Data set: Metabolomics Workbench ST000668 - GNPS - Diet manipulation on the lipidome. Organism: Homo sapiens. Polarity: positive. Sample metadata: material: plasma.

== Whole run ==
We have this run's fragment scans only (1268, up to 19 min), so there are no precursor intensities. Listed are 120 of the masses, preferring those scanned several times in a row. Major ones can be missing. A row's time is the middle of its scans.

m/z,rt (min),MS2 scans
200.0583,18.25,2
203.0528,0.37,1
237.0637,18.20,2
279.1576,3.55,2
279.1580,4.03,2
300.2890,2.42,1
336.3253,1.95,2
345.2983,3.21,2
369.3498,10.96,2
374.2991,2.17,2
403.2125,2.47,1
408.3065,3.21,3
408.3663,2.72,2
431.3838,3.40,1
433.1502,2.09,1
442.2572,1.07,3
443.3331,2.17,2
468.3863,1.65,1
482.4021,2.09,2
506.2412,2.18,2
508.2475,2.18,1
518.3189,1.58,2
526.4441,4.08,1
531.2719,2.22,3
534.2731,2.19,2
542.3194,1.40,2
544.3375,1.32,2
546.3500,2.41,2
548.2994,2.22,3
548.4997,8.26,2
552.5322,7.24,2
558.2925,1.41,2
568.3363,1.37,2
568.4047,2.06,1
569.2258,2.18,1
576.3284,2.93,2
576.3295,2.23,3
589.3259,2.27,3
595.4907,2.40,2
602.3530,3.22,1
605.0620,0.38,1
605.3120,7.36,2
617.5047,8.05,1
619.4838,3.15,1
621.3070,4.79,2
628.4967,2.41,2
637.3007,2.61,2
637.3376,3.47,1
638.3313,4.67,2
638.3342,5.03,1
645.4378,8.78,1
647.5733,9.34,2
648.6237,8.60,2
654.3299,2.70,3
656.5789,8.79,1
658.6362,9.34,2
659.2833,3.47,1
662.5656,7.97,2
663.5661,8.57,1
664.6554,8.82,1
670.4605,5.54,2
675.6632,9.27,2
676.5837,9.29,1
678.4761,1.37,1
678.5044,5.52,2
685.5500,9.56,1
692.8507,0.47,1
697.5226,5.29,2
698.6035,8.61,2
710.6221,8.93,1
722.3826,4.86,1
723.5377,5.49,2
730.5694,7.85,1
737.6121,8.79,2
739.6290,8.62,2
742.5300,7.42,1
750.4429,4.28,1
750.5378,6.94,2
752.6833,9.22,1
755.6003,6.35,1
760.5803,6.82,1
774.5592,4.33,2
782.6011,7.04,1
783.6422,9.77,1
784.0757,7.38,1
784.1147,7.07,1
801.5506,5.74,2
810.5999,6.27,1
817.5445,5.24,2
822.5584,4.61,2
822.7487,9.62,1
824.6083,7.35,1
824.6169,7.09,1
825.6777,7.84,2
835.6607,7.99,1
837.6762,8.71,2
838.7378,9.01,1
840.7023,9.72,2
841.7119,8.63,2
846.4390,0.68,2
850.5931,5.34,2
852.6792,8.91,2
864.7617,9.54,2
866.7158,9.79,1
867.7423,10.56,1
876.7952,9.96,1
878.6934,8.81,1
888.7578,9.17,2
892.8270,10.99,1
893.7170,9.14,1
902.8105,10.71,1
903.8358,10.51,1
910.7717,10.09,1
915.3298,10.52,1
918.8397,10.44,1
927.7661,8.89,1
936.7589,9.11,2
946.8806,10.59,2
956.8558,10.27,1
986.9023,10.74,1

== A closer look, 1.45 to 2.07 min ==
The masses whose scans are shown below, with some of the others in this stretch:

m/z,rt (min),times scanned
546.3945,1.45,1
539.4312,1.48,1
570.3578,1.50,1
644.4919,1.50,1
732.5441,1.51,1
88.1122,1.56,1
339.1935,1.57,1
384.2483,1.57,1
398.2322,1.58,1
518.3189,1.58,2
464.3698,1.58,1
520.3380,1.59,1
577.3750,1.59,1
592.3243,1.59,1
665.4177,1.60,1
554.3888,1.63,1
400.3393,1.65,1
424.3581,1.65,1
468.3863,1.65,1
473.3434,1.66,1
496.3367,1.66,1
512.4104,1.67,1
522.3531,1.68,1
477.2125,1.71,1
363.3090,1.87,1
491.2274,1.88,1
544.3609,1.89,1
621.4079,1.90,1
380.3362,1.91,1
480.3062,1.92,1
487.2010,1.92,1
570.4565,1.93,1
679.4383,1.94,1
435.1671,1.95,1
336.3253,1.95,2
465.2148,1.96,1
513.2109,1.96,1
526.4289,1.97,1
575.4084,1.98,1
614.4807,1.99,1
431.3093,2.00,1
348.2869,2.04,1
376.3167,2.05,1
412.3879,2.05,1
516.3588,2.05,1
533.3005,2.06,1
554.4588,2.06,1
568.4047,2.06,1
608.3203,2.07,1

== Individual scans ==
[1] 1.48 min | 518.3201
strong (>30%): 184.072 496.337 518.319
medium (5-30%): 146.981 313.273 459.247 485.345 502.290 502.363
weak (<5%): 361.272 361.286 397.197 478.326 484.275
The ion is C24H50NNaO7P+. Class: Glycerophospholipids.
Fragment ions:
- 518.319 precursor
- 502.290 C23H46NNaO7P+ (CH4 lost)
- 459.247 C21H41NaO7P+ (C3H9N lost)
- 313.273 C19H37O3+
- 146.981 C2H5NaO4P+

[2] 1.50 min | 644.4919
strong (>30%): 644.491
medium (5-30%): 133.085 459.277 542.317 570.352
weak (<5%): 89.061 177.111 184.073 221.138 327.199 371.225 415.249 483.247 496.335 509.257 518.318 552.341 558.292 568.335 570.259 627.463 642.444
Likely formula C32H66O11 ([M+NH4]+, ion C32H70NO11+). This scan alone may not settle the call.
Fragment ions:
- 644.491 precursor
- 627.463 C32H67O11+ (NH3 lost)
- 459.277 C20H43O11+
- 221.138 C10H21O5+
- 177.111 C8H17O4+
- 133.085 C6H13O3+
Chance of each structure for C32H66O11 [M+NH4]+:
- CCCCCCCCCCCCOCCOCCOCCOCCOCCOCCOCCOCCOCCOCCO: 0.28
- none of these: 0.72

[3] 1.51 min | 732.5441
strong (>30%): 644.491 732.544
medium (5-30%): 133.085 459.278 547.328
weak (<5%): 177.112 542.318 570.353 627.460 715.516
Best ion formula, uncertain: C36H78NO13+.

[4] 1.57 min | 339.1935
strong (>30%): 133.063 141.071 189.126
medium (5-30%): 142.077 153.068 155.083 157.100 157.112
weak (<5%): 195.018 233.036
The ion is C22H27O3+. This scan alone may not settle the call.

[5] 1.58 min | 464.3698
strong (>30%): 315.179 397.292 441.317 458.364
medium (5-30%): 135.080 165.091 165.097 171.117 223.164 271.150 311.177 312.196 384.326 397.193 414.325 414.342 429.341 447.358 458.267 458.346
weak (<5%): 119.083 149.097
Best ion formula, uncertain: C28H50NO4+. This scan alone may not settle the call. Much of the strong signal is not assigned to this ion.

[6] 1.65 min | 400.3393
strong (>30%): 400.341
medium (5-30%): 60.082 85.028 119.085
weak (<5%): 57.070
The ion is C23H46NO4+. Class: Fatty Acyls.
Fragment ions:
- 400.341 precursor
- 119.085 C9H11+
- 85.028 C4H5O2+
- 57.070 C4H9+

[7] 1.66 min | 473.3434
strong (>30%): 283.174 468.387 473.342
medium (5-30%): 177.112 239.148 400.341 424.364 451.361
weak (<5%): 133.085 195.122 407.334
Best ion formula, uncertain: C24H50NaO7+.

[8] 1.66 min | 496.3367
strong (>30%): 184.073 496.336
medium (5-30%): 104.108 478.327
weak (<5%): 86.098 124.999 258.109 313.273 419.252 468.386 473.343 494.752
Lipid: LPC 16:0 (C24H50NO7P, [M+H]+). Branching and the place of the chain on the backbone are not determined.
Fragment ions:
- 496.336 precursor
- 478.327 C24H49NO6P+ (H2O lost)
- 313.273 C19H37O3+
- 184.073 C5H15NO4P+
- 124.999 C2H6O4P+
- 104.108 C5H14NO+

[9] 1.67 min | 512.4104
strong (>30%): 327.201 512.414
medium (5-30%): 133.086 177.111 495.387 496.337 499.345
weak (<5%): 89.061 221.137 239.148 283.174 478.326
Likely formula C26H54O8 ([M+NH4]+, ion C26H58NO8+). Class: Organooxygen compounds.
Fragment ions:
- 512.414 precursor
- 495.387 C26H55O8+ (NH3 lost)
- 327.201 C14H31O8+
- 177.111 C8H17O4+
- 133.086 C6H13O3+
Chance of each structure for C26H54O8 [M+NH4]+:
- Dodecylheptaglycol, CCCCCCCCCCCCOCCOCCOCCOCCOCCOCCOCCO: 0.18
- CCCCCCCCCCC(C)OCCOCCOCCOCCOCCOCCOCCO (in silico): 0.07
- CCCCCCCC(CCCC)OCCOCCOCCOCCOCCOCCOCCO: 0.06
- none of these: 0.69

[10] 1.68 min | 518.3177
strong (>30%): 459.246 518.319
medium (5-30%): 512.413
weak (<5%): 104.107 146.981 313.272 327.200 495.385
Comes out with scan 8, and together they fit one molecule, C24H50NO7P, as [M+H]+ there and [M+Na]+ here. Likely the lipid LPC 16:0 (C24H50NO7P, [M+Na]+).
Fragment ions:
- 518.319 precursor
- 459.246 C21H41NaO7P+ (C3H9N lost)
- 313.272 C19H37O3+
- 146.981 C2H5NaO4P+
- 104.107 C5H14NO+

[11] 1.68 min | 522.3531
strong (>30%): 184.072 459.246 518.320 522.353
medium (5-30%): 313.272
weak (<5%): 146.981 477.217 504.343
The ion is C26H53NO7P+. Much of the strong signal is not assigned to this ion.

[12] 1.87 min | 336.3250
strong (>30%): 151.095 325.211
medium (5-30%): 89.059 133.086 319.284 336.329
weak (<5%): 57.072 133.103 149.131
Best ion formula, uncertain: C22H42NO+. This spectrum alone may not be enough to confirm it. Much of the strong signal is not assigned to this ion.

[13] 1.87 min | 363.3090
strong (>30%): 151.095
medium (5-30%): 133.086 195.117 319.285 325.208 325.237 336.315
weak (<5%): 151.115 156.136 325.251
The ion is C20H43O5+. This scan alone may not settle the call. Much of the strong signal is not assigned to this ion.

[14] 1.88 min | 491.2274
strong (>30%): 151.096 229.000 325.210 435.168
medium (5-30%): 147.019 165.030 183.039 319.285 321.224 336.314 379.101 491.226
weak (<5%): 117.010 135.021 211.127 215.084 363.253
Best ion formula, uncertain: C23H41O7P2+.

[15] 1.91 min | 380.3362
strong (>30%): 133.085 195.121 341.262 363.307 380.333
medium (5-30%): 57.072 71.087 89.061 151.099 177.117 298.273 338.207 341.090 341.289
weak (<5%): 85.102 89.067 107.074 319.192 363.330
Best ion formula, uncertain: C20H46NO5+. This scan alone may not settle the call.

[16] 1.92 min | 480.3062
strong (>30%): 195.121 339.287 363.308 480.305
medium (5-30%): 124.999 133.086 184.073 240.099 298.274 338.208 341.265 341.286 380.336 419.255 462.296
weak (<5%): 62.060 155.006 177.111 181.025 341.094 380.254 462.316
The ion is C23H47NO7P+.

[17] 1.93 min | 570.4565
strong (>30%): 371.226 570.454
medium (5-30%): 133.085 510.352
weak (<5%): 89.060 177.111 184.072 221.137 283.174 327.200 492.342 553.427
Likely formula C29H60O9 ([M+NH4]+, ion C29H64NO9+).
Fragment ions:
- 570.454 precursor
- 371.226 C16H35O9+
- 177.111 C8H17O4+
- 133.085 C6H13O3+
Chance of each structure for C29H60O9 [M+NH4]+:
- CCCCCCCCCCCC(C)OCCOCCOCCOCCOCCOCCOCCOCCO: 0.23
- CCCCCCCCCCCCCOCCOCCOCCOCCOCCOCCOCCOCCO: 0.06
- CCCCCCC(CCCCCC)OCCOCCOCCOCCOCCOCCOCCOCCO (in silico): 0.03
- none of these: 0.68

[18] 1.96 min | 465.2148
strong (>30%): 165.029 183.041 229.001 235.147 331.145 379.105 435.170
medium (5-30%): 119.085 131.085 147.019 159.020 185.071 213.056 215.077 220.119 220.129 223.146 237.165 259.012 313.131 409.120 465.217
Low-mass fragments fit 131.085 C10H11+, 119.085 C9H11+.

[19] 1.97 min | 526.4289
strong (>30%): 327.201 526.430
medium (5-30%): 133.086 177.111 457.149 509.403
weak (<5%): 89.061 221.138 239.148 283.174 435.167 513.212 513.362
Likely formula C27H56O8 ([M+NH4]+, ion C27H60NO8+).
Fragment ions:
- 526.430 precursor
- 509.403 C27H57O8+ (NH3 lost)
- 327.201 C14H31O8+

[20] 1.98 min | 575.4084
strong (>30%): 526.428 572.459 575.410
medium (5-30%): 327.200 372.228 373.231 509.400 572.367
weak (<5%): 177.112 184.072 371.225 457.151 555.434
Best ion formula, uncertain: C29H60NaO9+. Another ion of the same compound would help confirm this. Much of the strong signal is not assigned to this ion.

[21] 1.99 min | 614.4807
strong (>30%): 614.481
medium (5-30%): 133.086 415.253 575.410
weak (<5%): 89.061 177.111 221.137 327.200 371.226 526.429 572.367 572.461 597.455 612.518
Likely formula C31H64O10 ([M+NH4]+, ion C31H68NO10+).
Fragment ions:
- 614.481 precursor
- 597.455 C31H65O10+ (NH3 lost)
- 415.253 C18H39O10+
- 371.226 C16H35O9+
- 327.200 C14H31O8+
- 221.137 C10H21O5+
- 177.111 C8H17O4+
- 133.086 C6H13O3+
Chance of each structure for C31H64O10 [M+NH4]+:
- CCCCCCCCCCCCCOCCOCCOCCOCCOCCOCCOCCOCCOCCO: 0.05
- CCCCCCCC(CCCCC)OCCOCCOCCOCCOCCOCCOCCOCCOCCO: 0.05
- CCCCCCCCCCCC(C)OCCOCCOCCOCCOCCOCCOCCOCCOCCO (in silico): 0.03
- none of these: 0.87

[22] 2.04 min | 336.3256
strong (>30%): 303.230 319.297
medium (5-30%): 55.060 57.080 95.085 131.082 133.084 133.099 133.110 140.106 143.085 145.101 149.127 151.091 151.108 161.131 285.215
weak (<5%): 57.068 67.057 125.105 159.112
Low-mass fragments fit 95.085 C7H11+.

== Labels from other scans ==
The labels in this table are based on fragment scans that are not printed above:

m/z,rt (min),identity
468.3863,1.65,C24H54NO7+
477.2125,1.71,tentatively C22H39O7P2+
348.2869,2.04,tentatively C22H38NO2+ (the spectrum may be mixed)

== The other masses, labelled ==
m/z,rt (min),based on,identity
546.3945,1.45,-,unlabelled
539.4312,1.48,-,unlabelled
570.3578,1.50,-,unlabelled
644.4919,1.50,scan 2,probably C32H66O11 [M+NH4]+
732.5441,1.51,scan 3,tentatively C36H78NO13+
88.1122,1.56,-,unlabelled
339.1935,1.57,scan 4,probably C22H27O3+
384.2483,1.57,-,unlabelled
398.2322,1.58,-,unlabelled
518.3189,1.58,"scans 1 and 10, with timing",probably [M+Na]+ of the molecule that gives 496.3367 (LPC 16:0)
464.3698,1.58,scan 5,tentatively C28H50NO4+ (the spectrum may be mixed)
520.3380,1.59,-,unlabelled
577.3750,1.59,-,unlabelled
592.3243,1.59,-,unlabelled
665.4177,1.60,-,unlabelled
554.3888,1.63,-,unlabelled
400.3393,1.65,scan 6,C23H46NO4+
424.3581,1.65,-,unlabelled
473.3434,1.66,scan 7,tentatively C24H50NaO7+
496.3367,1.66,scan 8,"LPC 16:0, C24H50NO7P [M+H]+"
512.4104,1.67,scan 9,probably C26H54O8 [M+NH4]+
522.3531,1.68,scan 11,probably C26H53NO7P+ (the spectrum may be mixed)
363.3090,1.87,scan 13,probably C20H43O5+ (the spectrum may be mixed)
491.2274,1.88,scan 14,tentatively C23H41O7P2+
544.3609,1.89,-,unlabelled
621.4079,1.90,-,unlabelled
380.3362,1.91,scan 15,tentatively C20H46NO5+
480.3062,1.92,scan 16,probably C23H47NO7P+
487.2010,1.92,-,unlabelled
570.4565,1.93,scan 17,"probably C29H60O9 [M+NH4]+, in a PEG-type series, so probably a contaminant"
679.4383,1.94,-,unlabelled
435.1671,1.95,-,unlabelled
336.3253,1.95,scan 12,tentatively C22H42NO+ (the spectrum may be mixed)
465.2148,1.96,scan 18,unlabelled
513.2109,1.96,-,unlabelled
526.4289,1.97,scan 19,"probably C27H56O8 [M+NH4]+, in a PEG-type series, so probably a contaminant"
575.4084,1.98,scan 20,tentatively C29H60NaO9+ (the spectrum may be mixed)
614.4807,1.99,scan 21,"probably C31H64O10 [M+NH4]+, in a PEG-type series, so probably a contaminant"
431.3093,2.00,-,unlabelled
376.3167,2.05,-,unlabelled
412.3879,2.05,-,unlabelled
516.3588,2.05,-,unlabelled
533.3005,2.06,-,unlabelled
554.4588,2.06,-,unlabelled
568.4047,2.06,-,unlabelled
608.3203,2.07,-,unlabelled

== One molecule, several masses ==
- At 1.66 min, 2 masses probably come from one molecule, LPC 16:0 (C24H50NO7P): 496.3367 [M+H]+ and 518.3189 [M+Na]+.